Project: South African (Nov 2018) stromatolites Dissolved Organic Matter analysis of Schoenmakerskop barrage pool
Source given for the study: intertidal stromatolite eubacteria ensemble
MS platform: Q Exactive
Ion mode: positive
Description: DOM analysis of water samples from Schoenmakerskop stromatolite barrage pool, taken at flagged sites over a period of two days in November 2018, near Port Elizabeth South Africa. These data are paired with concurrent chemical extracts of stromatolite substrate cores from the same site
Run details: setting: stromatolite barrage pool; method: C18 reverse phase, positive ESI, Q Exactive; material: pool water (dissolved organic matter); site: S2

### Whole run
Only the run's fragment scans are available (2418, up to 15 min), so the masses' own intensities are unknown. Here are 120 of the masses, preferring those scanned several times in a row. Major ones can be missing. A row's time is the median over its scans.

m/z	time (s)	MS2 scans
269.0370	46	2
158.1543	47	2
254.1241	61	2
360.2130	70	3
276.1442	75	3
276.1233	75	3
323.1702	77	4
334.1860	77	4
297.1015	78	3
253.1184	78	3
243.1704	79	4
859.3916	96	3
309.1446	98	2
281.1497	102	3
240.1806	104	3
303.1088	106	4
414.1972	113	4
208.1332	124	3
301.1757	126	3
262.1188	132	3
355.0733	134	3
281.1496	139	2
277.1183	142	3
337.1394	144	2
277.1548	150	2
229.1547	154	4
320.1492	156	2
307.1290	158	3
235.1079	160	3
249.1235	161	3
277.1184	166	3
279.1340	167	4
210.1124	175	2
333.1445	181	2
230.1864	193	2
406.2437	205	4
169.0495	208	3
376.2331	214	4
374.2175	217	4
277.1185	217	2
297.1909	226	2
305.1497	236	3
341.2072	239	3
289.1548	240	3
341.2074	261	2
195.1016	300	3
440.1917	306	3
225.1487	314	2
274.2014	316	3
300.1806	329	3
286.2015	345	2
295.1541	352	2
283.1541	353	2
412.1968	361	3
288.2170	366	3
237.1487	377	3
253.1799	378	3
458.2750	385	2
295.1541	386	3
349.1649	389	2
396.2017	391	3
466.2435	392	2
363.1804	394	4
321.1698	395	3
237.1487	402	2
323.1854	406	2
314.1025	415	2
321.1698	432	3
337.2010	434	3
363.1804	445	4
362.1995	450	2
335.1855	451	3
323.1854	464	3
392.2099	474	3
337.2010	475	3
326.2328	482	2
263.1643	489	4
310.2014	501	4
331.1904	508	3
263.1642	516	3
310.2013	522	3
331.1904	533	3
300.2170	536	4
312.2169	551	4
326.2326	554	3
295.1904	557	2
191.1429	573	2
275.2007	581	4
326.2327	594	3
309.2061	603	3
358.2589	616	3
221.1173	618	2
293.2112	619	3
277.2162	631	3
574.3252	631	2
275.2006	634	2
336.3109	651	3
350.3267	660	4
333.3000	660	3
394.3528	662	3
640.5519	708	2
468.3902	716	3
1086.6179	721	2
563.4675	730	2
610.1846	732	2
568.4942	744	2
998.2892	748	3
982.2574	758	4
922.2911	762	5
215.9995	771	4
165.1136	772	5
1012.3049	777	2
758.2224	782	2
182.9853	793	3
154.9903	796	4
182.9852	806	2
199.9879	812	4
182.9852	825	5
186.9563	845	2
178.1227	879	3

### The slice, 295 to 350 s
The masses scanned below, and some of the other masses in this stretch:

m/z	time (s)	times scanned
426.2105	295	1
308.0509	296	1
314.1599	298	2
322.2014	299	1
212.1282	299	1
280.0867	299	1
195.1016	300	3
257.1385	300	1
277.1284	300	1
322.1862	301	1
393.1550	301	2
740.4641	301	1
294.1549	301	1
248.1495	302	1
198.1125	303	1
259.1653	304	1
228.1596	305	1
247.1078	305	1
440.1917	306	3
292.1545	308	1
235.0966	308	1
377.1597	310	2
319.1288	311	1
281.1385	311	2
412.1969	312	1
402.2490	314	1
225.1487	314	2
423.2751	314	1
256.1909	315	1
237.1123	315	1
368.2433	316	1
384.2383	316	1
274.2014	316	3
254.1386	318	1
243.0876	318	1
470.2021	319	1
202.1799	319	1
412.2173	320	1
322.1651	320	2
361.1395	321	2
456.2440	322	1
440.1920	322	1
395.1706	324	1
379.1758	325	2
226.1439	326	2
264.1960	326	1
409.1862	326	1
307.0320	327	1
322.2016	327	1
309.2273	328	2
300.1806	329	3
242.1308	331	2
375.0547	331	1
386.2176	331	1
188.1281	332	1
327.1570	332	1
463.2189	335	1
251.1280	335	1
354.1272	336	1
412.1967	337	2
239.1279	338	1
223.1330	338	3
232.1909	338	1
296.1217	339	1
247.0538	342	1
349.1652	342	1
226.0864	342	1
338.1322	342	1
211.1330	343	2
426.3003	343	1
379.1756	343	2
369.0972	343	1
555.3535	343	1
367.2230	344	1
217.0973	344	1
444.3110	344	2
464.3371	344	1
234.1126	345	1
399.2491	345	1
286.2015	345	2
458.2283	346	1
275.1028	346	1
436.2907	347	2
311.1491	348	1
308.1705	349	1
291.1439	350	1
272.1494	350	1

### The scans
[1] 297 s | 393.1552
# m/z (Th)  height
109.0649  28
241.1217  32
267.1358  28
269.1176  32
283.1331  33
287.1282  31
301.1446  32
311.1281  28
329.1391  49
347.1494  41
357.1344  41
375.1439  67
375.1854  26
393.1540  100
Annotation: Likely formula C20H24O8 ([M+H]+, ion C20H25O8+).
Peak formulas, by exact mass:
- 109.0649 C7H9O+
- 241.1217 C16H17O2+
- 269.1176 C17H17O3+
- 283.1331 C18H19O3+
- 287.1282 C17H19O4+
- 311.1281 C19H19O4+
- 329.1391 C19H21O5+ loss of CH2O2 + H2O
- 347.1494 C19H23O6+ loss of CH2O2
- 375.1439 C20H23O7+ loss of H2O
- 393.1540 precursor

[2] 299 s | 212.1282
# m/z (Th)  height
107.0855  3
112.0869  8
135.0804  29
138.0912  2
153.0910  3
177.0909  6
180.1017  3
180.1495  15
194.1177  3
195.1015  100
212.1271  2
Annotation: Composition C11H18NO3+; not identified further.
Peak formulas, by exact mass:
- 135.0804 C9H11O+ loss of C2H7NO2
- 177.0909 C11H13O2+ loss of H2O + NH3
- 195.1015 C11H15O3+ loss of NH3
- 212.1271 precursor

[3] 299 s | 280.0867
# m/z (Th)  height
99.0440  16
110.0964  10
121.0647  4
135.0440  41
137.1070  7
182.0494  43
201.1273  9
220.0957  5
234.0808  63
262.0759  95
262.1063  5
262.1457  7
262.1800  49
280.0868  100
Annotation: Likely formula C11H13N5O2S ([M+H]+, ion C11H14N5O2S+). Likely class: Imidazopyrimidines.
Candidates for C11H13N5O2S [M+H]+, with the chance of each:
- CSc1nc(NCC=C(C)C(=O)O)c2[nH]cnc2n1 (in silico), p=22%
- something else, p=78%
Peak formulas, by exact mass:
- 99.0440 C5H7O2+
- 110.0964 C7H12N+
- 121.0647 C8H9O+
- 135.0440 C8H7O2+
- 137.1070 C8H13N2+
- 182.0494 C6H8N5S+ loss of C5H6O2
- 234.0808 C10H12N5S+ loss of CH2O2
- 262.0759 C11H12N5OS+ loss of H2O
- 280.0868 precursor

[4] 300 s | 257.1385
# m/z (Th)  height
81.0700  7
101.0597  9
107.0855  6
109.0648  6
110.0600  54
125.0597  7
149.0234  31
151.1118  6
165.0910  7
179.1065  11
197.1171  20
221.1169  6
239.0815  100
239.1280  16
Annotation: Precursor loses H2O to 239.1280, C2H4O2 to 197.1171. Fragments with one fitting formula: 165.0910 C10H13O2+, 151.1118 C10H15O+, 125.0597 C7H9O2+, 110.0600 C6H8NO+, 109.0648 C7H9O+, 107.0855 C8H11+, 101.0597 C5H9O2+, 81.0700 C6H9+.

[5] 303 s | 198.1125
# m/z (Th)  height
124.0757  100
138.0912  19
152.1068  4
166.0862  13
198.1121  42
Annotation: Likely formula C10H15NO3 ([M+H]+, ion C10H16NO3+).
Peak formulas, by exact mass:
- 124.0757 C7H10NO+ loss of C3H6O2
- 138.0912 C8H12NO+ loss of C2H4O2
- 152.1068 C9H14NO+ loss of CH2O2
- 166.0862 C9H12NO2+ loss of CH4O
- 198.1121 precursor

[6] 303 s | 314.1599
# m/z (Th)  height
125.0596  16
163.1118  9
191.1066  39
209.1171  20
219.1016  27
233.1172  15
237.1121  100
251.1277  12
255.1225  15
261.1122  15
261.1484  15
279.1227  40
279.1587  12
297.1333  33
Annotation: Likely formula C15H20O6 ([M+NH4]+, ion C15H24NO6+).
Peak formulas, by exact mass:
- 125.0596 C7H9O2+
- 163.1118 C11H15O+
- 191.1066 C12H15O2+
- 209.1171 C12H17O3+
- 219.1016 C13H15O3+
- 233.1172 C14H17O3+
- 237.1121 C13H17O4+ loss of C2H7NO2
- 251.1277 C14H19O4+ loss of CH5NO2
- 255.1225 C13H19O5+ loss of C2H5NO
- 261.1122 C15H17O4+ loss of 2 H2O + NH3
- 279.1227 C15H19O5+ loss of H2O + NH3
- 297.1333 C15H21O6+ loss of NH3

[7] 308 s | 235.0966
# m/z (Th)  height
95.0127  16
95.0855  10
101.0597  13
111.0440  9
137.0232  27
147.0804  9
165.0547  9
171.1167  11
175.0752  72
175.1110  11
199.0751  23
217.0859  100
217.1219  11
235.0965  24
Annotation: Composition C13H15O4+; not identified further.
Peak formulas, by exact mass:
- 95.0127 C5H3O2+
- 95.0855 C7H11+
- 101.0597 C5H9O2+
- 111.0440 C6H7O2+
- 137.0232 C7H5O3+ loss of C6H10O
- 147.0804 C10H11O+ loss of C3H4O3
- 165.0547 C9H9O3+ loss of C4H6O
- 175.0752 C11H11O2+ loss of C2H4O2
- 199.0751 C13H11O2+ loss of 2 H2O
- 217.0859 C13H13O3+ loss of H2O
- 235.0965 precursor

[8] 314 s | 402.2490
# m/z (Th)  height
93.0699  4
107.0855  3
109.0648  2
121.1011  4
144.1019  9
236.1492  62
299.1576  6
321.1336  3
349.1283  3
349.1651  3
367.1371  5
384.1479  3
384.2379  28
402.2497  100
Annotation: Best ion formula, uncertain: C20H36NO7+. Another ion of the same compound would help confirm this.
Peak formulas, by exact mass:
- 93.0699 C7H9+
- 107.0855 C8H11+
- 144.1019 C7H14NO2+
- 236.1492 C10H22NO5+
- 384.2379 C20H34NO6+ loss of H2O
- 402.2497 precursor

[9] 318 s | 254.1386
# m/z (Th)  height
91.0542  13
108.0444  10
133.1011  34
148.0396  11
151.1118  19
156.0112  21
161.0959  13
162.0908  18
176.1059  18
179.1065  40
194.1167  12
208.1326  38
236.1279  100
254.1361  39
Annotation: Composition C13H20NO4+; not identified further.
Peak formulas, by exact mass:
- 91.0542 C7H7+
- 108.0444 C6H6NO+
- 133.1011 C10H13+
- 151.1118 C10H15O+
- 161.0959 C11H13O+ loss of C2H7NO3
- 162.0908 C10H12NO+ loss of C3H8O3
- 179.1065 C11H15O2+ loss of C2H5NO2
- 194.1167 C11H16NO2+ loss of C2H4O2
- 208.1326 C12H18NO2+ loss of CH2O2
- 236.1279 C13H18NO3+ loss of H2O
- 254.1361 precursor

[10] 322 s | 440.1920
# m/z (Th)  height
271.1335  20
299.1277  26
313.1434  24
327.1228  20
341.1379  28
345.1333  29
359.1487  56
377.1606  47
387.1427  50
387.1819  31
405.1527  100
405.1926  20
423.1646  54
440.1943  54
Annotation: Precursor loses NH3 to 423.1646.

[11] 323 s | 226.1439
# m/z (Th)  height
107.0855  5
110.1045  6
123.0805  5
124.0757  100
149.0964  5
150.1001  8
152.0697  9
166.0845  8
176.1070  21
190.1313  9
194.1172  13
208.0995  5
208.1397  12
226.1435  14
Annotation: Likely formula C12H19NO3 ([M+H]+, ion C12H20NO3+).
Peak formulas, by exact mass:
- 107.0855 C8H11+
- 123.0805 C8H11O+
- 124.0757 C7H10NO+
- 149.0964 C10H13O+ loss of C2H7NO2
- 152.0697 C8H10NO2+ loss of C4H10O
- 176.1070 C11H14NO+
- 194.1172 C11H16NO2+ loss of CH4O
- 226.1435 precursor

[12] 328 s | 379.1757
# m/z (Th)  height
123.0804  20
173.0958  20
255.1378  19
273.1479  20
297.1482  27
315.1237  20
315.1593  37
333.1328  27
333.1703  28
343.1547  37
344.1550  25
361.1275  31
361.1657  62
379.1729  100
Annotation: Likely formula C20H26O7 ([M+H]+, ion C20H27O7+).
Peak formulas, by exact mass:
- 123.0804 C8H11O+
- 173.0958 C12H13O+
- 255.1378 C17H19O2+
- 273.1479 C17H21O3+
- 297.1482 C19H21O3+
- 315.1593 C19H23O4+ loss of CH2O2 + H2O
- 333.1328 C18H21O6+ loss of C2H6O
- 333.1703 C19H25O5+ loss of CH2O2
- 343.1547 C20H23O5+ loss of 2 H2O
- 379.1729 precursor

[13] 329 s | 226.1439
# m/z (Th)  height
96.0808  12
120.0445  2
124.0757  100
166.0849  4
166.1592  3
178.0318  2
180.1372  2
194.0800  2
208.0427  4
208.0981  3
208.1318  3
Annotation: Composition C12H20NO3+; not identified further.
Peak formulas, by exact mass:
- 96.0808 C6H10N+
- 124.0757 C7H10NO+

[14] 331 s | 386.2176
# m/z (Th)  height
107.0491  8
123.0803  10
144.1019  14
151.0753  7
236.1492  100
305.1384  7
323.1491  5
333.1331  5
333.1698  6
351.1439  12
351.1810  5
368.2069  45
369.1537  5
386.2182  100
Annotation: Formula only (level 4): ion C19H32NO7+; adduct uncertain.
Peak formulas, by exact mass:
- 107.0491 C7H7O+
- 123.0803 C8H11O+
- 144.1019 C7H14NO2+
- 151.0753 C9H11O2+
- 236.1492 C10H22NO5+
- 305.1384 C17H21O5+
- 323.1491 C17H23O6+
- 333.1698 C19H25O5+ loss of 2 H2O + NH3
- 351.1810 C19H27O6+ loss of H2O + NH3
- 368.2069 C19H30NO6+ loss of H2O
- 386.2182 precursor

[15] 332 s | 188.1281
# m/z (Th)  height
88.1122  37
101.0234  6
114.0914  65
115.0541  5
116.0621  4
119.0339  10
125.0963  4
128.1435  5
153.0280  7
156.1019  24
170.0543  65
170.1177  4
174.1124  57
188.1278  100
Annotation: Likely formula C9H17NO3 ([M+H]+, ion C9H18NO3+).
Candidates for C9H17NO3 [M+H]+, with the chance of each:
- methyl 3-(3-methylbutylamino)-3-oxopropanoate, COC(=O)CC(=O)NCCC(C)C, p=11%
- something else, p=89%
Peak formulas, by exact mass:
- 88.1122 C5H14N+
- 101.0234 C4H5O3+ loss of C5H13N
- 114.0914 C6H12NO+ loss of C3H6O2
- 125.0963 C8H13O+ loss of CH5NO2
- 156.1019 C8H14NO2+ loss of CH4O
- 170.1177 C9H16NO2+ loss of H2O
- 174.1124 C8H16NO3+ loss of CH2
- 188.1278 precursor

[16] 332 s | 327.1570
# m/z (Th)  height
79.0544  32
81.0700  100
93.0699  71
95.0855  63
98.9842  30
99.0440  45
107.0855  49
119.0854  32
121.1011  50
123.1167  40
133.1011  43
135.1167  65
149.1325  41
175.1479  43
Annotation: Best ion formula, uncertain: C18H24NaO4+. Another ion of the same compound would help confirm this.
Peak formulas, by exact mass:
- 79.0544 C6H7+
- 81.0700 C6H9+
- 93.0699 C7H9+
- 95.0855 C7H11+
- 99.0440 C5H7O2+
- 107.0855 C8H11+
- 119.0854 C9H11+
- 123.1167 C9H15+
- 133.1011 C10H13+
- 135.1167 C10H15+
- 149.1325 C11H17+
- 175.1479 C13H19+

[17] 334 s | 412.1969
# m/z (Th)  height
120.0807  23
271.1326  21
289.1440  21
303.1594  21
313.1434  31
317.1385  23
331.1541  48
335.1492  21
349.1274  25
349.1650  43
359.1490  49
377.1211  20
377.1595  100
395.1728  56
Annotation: Composition C20H30NO8+; not identified further.
Peak formulas, by exact mass:
- 271.1326 C17H19O3+
- 289.1440 C17H21O4+
- 303.1594 C18H23O4+
- 313.1434 C19H21O4+
- 317.1385 C18H21O5+
- 331.1541 C19H23O5+
- 335.1492 C18H23O6+ loss of C2H7NO2
- 349.1274 C18H21O7+
- 349.1650 C19H25O6+ loss of CH5NO2
- 359.1490 C20H23O6+ loss of 2 H2O + NH3
- 377.1595 C20H25O7+ loss of H2O + NH3

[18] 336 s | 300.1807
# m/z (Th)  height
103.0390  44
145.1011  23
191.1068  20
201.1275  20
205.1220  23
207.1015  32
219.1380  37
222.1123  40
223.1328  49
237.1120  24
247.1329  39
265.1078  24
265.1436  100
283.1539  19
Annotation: Composition C15H26NO5+; not identified further.
Peak formulas, by exact mass:
- 103.0390 C4H7O3+
- 145.1011 C11H13+
- 191.1068 C12H15O2+
- 201.1275 C14H17O+
- 205.1220 C13H17O2+
- 207.1015 C12H15O3+
- 219.1380 C14H19O2+
- 222.1123 C12H16NO3+
- 223.1328 C13H19O3+ loss of C2H7NO2
- 237.1120 C13H17O4+
- 247.1329 C15H19O3+ loss of 2 H2O + NH3
- 265.1436 C15H21O4+ loss of H2O + NH3
- 283.1539 C15H23O5+ loss of NH3

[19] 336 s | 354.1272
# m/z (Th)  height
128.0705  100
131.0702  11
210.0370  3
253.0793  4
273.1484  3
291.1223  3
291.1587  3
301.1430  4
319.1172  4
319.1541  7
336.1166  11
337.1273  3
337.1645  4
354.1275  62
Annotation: Likely formula C19H19N3O2S ([M+H]+, ion C19H20N3O2S+). Likely class: Benzothiazepines.
Candidates for C19H19N3O2S [M+H]+, with the chance of each:
- O=C(O)CN1CCN(C2=Nc3ccccc3Sc3ccccc32)CC1 (in silico), p=19%
- something else, p=81%
Peak formulas, by exact mass:
- 128.0705 C6H10NO2+
- 253.0793 C15H13N2S+
- 336.1166 C19H18N3OS+ loss of H2O
- 354.1275 precursor

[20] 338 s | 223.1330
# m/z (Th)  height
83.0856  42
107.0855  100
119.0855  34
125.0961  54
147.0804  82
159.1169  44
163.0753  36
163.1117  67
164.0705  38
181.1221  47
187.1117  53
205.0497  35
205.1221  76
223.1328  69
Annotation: Composition C13H19O3+; not identified further.
Peak formulas, by exact mass:
- 83.0856 C6H11+
- 107.0855 C8H11+
- 119.0855 C9H11+
- 125.0961 C8H13O+ loss of C5H6O2
- 147.0804 C10H11O+ loss of C3H8O2
- 159.1169 C12H15+ loss of CH2O2 + H2O
- 163.0753 C10H11O2+ loss of C3H8O
- 163.1117 C11H15O+ loss of C2H4O2
- 181.1221 C11H17O2+ loss of C2H2O
- 187.1117 C13H15O+ loss of 2 H2O
- 205.1221 C13H17O2+ loss of H2O
- 223.1328 precursor

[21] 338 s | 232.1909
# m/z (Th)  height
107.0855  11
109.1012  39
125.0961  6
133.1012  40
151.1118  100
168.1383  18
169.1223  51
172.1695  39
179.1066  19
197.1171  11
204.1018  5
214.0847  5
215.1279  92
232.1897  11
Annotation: Best ion formula, uncertain: C12H26NO3+.
Peak formulas, by exact mass:
- 107.0855 C8H11+
- 109.1012 C8H13+
- 125.0961 C8H13O+
- 133.1012 C10H13+
- 151.1118 C10H15O+
- 168.1383 C10H18NO+
- 169.1223 C10H17O2+
- 172.1695 C10H22NO+ loss of C2H4O2
- 232.1897 precursor

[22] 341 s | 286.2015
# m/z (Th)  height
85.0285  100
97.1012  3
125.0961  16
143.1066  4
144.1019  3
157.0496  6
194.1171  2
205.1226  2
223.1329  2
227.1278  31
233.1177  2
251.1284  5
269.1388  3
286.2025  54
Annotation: Composition C15H28NO4+; not identified further. Likely class: Fatty Acyls.
Peak formulas, by exact mass:
- 85.0285 C4H5O2+
- 125.0961 C8H13O+
- 143.1066 C8H15O2+
- 157.0496 C7H9O4+
- 227.1278 C12H19O4+ loss of C3H9N
- 286.2025 precursor

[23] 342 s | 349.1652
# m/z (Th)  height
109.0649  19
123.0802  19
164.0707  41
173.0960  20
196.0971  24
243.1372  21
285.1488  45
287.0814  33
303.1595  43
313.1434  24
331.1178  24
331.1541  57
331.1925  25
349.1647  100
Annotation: Likely formula C19H24O6 ([M+H]+, ion C19H25O6+).
Peak formulas, by exact mass:
- 109.0649 C7H9O+
- 123.0802 C8H11O+
- 173.0960 C12H13O+
- 243.1372 C16H19O2+
- 285.1488 C18H21O3+ loss of CH2O2 + H2O
- 303.1595 C18H23O4+ loss of CH2O2
- 313.1434 C19H21O4+ loss of 2 H2O
- 331.1541 C19H23O5+ loss of H2O
- 349.1647 precursor

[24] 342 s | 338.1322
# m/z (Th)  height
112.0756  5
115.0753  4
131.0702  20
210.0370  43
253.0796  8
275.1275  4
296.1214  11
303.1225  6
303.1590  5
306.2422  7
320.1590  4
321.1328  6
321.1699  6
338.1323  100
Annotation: Likely formula C19H19N3OS ([M+H]+, ion C19H20N3OS+). Likely class: Benzothiazepines.
Candidates for C19H19N3OS [M+H]+, with the chance of each:
- CC(=O)N1CCN(C2=Nc3ccccc3Sc3ccccc32)CC1, p=47%
- something else, p=53%
Peak formulas, by exact mass:
- 112.0756 C6H10NO+
- 210.0370 C13H8NS+
- 253.0796 C15H13N2S+ loss of C4H7NO
- 296.1214 C17H18N3S+ loss of C2H2O
- 338.1323 precursor

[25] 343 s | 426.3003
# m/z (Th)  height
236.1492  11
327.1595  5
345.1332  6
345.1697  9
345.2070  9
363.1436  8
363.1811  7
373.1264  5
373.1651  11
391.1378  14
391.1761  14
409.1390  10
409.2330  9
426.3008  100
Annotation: Best ion formula, uncertain: C27H40NO3+. Another ion of the same compound would help confirm this.

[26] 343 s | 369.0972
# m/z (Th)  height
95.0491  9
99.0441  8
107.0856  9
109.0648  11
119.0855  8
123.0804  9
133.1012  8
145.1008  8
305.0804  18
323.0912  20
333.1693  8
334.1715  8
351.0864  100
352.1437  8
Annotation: Composition C20H17O7+; not identified further. A better scan would help confirm this.
Peak formulas, by exact mass:
- 95.0491 C6H7O+
- 99.0441 C5H7O2+
- 107.0856 C8H11+
- 109.0648 C7H9O+
- 119.0855 C9H11+
- 123.0804 C8H11O+
- 305.0804 C19H13O4+ loss of CH2O2 + H2O
- 323.0912 C19H15O5+ loss of CH2O2
- 351.0864 C20H15O6+ loss of H2O

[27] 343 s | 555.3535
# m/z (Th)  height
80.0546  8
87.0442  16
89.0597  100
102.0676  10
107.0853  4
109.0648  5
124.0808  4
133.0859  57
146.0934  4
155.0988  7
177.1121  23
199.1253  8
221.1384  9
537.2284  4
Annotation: Tentative formulas, best first: C30H51O9+, score 0.55. If C30H51O9+: assigned ions: 221.1384 C10H21O5+, 177.1121 C8H17O4+, 133.0859 C6H13O3+, 109.0648 C7H9O+, 107.0853 C8H11+, 89.0597 C4H9O2+, 87.0442 C4H7O2+.

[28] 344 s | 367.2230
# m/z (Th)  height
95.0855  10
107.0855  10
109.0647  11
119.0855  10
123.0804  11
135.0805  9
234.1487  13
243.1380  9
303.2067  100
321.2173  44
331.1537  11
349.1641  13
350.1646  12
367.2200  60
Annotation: Precursor loses CH2O2 to 321.2173, CH2O2 + H2O to 303.2067. Tentative formulas, best first: C19H31N2O5+, score 0.87. Top candidate: [M+H]+ of C19H30N2O5. If C19H31N2O5+: fragments: 321.2173 C18H29N2O3+, 303.2067 C18H27N2O2+, 243.1380 C16H19O2+, 234.1487 C14H20NO2+, 135.0805 C9H11O+, 123.0804 C8H11O+, 119.0855 C9H11+, 109.0647 C7H9O+, 107.0855 C8H11+, 95.0855 C7H11+.

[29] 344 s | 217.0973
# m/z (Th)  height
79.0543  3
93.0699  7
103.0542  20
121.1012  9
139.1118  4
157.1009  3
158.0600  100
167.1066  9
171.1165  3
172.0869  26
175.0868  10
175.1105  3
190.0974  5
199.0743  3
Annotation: Likely formula C12H12N2O2 ([M+H]+, ion C12H13N2O2+).
Peak formulas, by exact mass:
- 93.0699 C7H9+
- 103.0542 C8H7+
- 158.0600 C10H8NO+ loss of C2H5NO
- 175.0868 C10H11N2O+ loss of C2H2O

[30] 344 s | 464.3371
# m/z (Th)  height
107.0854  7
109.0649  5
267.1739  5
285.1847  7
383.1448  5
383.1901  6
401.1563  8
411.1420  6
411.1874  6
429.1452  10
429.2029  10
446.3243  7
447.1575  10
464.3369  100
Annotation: Best ion formula, uncertain: C27H46NO5+. This spectrum alone may not be enough to confirm it.

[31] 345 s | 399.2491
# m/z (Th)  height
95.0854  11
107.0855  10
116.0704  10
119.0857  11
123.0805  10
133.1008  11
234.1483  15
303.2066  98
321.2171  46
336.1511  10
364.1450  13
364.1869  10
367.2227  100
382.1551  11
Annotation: Best ion formula, uncertain: C20H35N2O6+.
Peak formulas, by exact mass:
- 95.0854 C7H11+
- 107.0855 C8H11+
- 116.0704 C5H10NO2+
- 119.0857 C9H11+
- 123.0805 C8H11O+
- 133.1008 C10H13+
- 234.1483 C14H20NO2+
- 303.2066 C18H27N2O2+
- 321.2171 C18H29N2O3+ loss of C2H6O3
- 367.2227 C19H31N2O5+ loss of CH4O

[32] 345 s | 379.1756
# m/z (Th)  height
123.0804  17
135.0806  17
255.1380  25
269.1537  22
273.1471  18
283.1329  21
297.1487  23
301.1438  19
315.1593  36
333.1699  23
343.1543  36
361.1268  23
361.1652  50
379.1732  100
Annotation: Likely formula C20H26O7 ([M+H]+, ion C20H27O7+).
Peak formulas, by exact mass:
- 123.0804 C8H11O+
- 135.0806 C9H11O+
- 255.1380 C17H19O2+
- 269.1537 C18H21O2+
- 283.1329 C18H19O3+
- 297.1487 C19H21O3+
- 301.1438 C18H21O4+ loss of C2H6O3
- 315.1593 C19H23O4+ loss of CH2O2 + H2O
- 333.1699 C19H25O5+ loss of CH2O2
- 343.1543 C20H23O5+ loss of 2 H2O
- 361.1652 C20H25O6+ loss of H2O
- 379.1732 precursor

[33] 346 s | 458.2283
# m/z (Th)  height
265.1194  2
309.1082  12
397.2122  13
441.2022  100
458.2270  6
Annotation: Best ion formula, uncertain: C24H32N3O6+.
Peak formulas, by exact mass:
- 309.1082 C14H17N2O6+
- 397.2122 C23H29N2O4+ loss of CH3NO2
- 441.2022 C24H29N2O6+ loss of NH3
- 458.2270 precursor

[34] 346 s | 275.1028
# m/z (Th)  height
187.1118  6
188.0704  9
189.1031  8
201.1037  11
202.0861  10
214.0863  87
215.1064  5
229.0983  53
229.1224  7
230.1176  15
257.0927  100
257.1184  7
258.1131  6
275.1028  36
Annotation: Likely formula C14H14N2O4 ([M+H]+, ion C14H15N2O4+).
Peak formulas, by exact mass:
- 187.1118 C13H15O+ loss of CN2O3
- 188.0704 C11H10NO2+ loss of C3H5NO2
- 189.1031 C11H13N2O+ loss of C3H2O3
- 202.0861 C12H12NO2+ loss of C2H3NO2
- 214.0863 C13H12NO2+ loss of CH3NO2
- 257.0927 C14H13N2O3+ loss of H2O
- 275.1028 precursor

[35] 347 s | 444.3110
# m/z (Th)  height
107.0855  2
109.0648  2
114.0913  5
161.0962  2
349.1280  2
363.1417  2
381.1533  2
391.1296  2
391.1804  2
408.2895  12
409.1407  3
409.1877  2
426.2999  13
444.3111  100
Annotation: Composition C27H42NO4+; not identified further. Likely class: Steroids and steroid derivatives.
Peak formulas, by exact mass:
- 107.0855 C8H11+
- 109.0648 C7H9O+
- 114.0913 C6H12NO+
- 161.0962 C11H13O+
- 408.2895 C27H38NO2+ loss of 2 H2O
- 426.2999 C27H40NO3+ loss of H2O
- 444.3111 precursor

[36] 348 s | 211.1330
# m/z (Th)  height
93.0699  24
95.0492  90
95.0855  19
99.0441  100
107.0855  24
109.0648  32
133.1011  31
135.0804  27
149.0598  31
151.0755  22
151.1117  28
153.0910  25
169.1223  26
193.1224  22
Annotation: Composition C12H19O3+; not identified further.
Peak formulas, by exact mass:
- 93.0699 C7H9+
- 95.0492 C6H7O+
- 95.0855 C7H11+
- 99.0441 C5H7O2+
- 107.0855 C8H11+
- 109.0648 C7H9O+
- 133.1011 C10H13+ loss of C2H6O3
- 135.0804 C9H11O+ loss of C3H8O2
- 149.0598 C9H9O2+
- 151.0755 C9H11O2+ loss of C3H8O
- 151.1117 C10H15O+ loss of C2H4O2
- 153.0910 C9H13O2+ loss of C3H6O
- 169.1223 C10H17O2+ loss of C2H2O
- 193.1224 C12H17O2+ loss of H2O

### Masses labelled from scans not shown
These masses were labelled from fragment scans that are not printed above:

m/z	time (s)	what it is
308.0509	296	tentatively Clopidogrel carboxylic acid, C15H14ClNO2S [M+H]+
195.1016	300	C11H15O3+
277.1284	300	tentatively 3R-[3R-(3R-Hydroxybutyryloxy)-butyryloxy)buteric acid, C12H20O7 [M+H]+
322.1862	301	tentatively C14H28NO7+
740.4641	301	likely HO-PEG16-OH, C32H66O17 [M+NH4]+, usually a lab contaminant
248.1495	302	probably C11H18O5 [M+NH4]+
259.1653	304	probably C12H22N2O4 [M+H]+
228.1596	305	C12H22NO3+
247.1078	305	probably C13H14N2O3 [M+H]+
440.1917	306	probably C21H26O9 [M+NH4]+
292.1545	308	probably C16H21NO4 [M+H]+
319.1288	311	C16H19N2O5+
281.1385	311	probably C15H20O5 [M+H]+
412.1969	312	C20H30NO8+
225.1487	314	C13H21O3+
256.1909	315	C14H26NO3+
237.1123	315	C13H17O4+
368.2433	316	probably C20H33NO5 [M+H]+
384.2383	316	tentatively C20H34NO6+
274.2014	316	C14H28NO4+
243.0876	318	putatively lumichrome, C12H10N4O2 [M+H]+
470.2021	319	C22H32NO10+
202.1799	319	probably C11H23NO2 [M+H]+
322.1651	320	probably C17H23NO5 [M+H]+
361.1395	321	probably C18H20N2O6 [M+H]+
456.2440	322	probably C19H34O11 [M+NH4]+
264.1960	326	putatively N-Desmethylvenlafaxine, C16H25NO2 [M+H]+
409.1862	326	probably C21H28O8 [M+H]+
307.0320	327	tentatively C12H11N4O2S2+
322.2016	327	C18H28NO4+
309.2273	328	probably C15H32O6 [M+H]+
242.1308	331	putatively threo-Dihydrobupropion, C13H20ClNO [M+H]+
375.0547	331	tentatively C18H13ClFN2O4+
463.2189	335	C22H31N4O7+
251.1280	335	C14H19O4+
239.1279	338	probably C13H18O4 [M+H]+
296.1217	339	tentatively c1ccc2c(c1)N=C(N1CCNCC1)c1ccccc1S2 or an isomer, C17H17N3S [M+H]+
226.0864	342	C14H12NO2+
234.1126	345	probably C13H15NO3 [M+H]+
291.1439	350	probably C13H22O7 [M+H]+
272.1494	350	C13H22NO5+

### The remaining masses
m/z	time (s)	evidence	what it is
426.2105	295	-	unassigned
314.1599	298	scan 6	probably C15H20O6 [M+NH4]+
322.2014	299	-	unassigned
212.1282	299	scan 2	C11H18NO3+
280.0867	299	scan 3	probably C11H13N5O2S [M+H]+
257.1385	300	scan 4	unassigned
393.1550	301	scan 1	probably C20H24O8 [M+H]+
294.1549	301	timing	probably [M+NH4]+ of the molecule that gives 277.1284 (C12H20O7)
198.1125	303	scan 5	probably C10H15NO3 [M+H]+
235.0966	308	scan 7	C13H15O4+
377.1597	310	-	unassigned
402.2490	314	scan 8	tentatively C20H36NO7+
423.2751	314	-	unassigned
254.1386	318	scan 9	C13H20NO4+
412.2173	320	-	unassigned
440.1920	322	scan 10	unassigned
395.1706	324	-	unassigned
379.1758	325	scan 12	probably C20H26O7 [M+H]+
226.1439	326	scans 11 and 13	probably C12H19NO3 [M+H]+
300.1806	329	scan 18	C15H26NO5+
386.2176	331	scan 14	C19H32NO7+
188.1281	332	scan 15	probably C9H17NO3 [M+H]+
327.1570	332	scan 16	tentatively C18H24NaO4+
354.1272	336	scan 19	probably C19H19N3O2S [M+H]+
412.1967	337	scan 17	C20H30NO8+
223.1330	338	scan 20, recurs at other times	C13H19O3+ (perhaps background, or a peak's tail)
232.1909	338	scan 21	tentatively C12H26NO3+
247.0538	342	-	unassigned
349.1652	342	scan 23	probably C19H24O6 [M+H]+
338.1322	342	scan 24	probably C19H19N3OS [M+H]+
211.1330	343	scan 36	C12H19O3+
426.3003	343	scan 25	tentatively C27H40NO3+
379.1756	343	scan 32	probably C20H26O7 [M+H]+
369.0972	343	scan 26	probably C20H17O7+
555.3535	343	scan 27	unassigned
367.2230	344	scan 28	unassigned
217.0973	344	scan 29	probably C12H12N2O2 [M+H]+
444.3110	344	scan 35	C27H42NO4+
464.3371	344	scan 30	tentatively C27H46NO5+
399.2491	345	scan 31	tentatively C20H35N2O6+
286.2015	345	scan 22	C15H28NO4+
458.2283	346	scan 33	tentatively C24H32N3O6+
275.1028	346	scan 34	probably C14H14N2O4 [M+H]+
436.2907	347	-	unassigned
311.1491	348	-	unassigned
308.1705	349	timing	probably [M+NH4]+ of the molecule that gives 291.1439 (C13H22O7)

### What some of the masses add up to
- At 300 s, 2 masses probably come from one molecule, tentatively 3R-[3R-(3R-Hydroxybutyryloxy)-butyryloxy)buteric acid (C12H20O7): 277.1284 [M+H]+ and 294.1549 [M+NH4]+.
- At 350 s, 2 masses probably come from one molecule, C13H22O7: 291.1439 [M+H]+ and 308.1705 [M+NH4]+.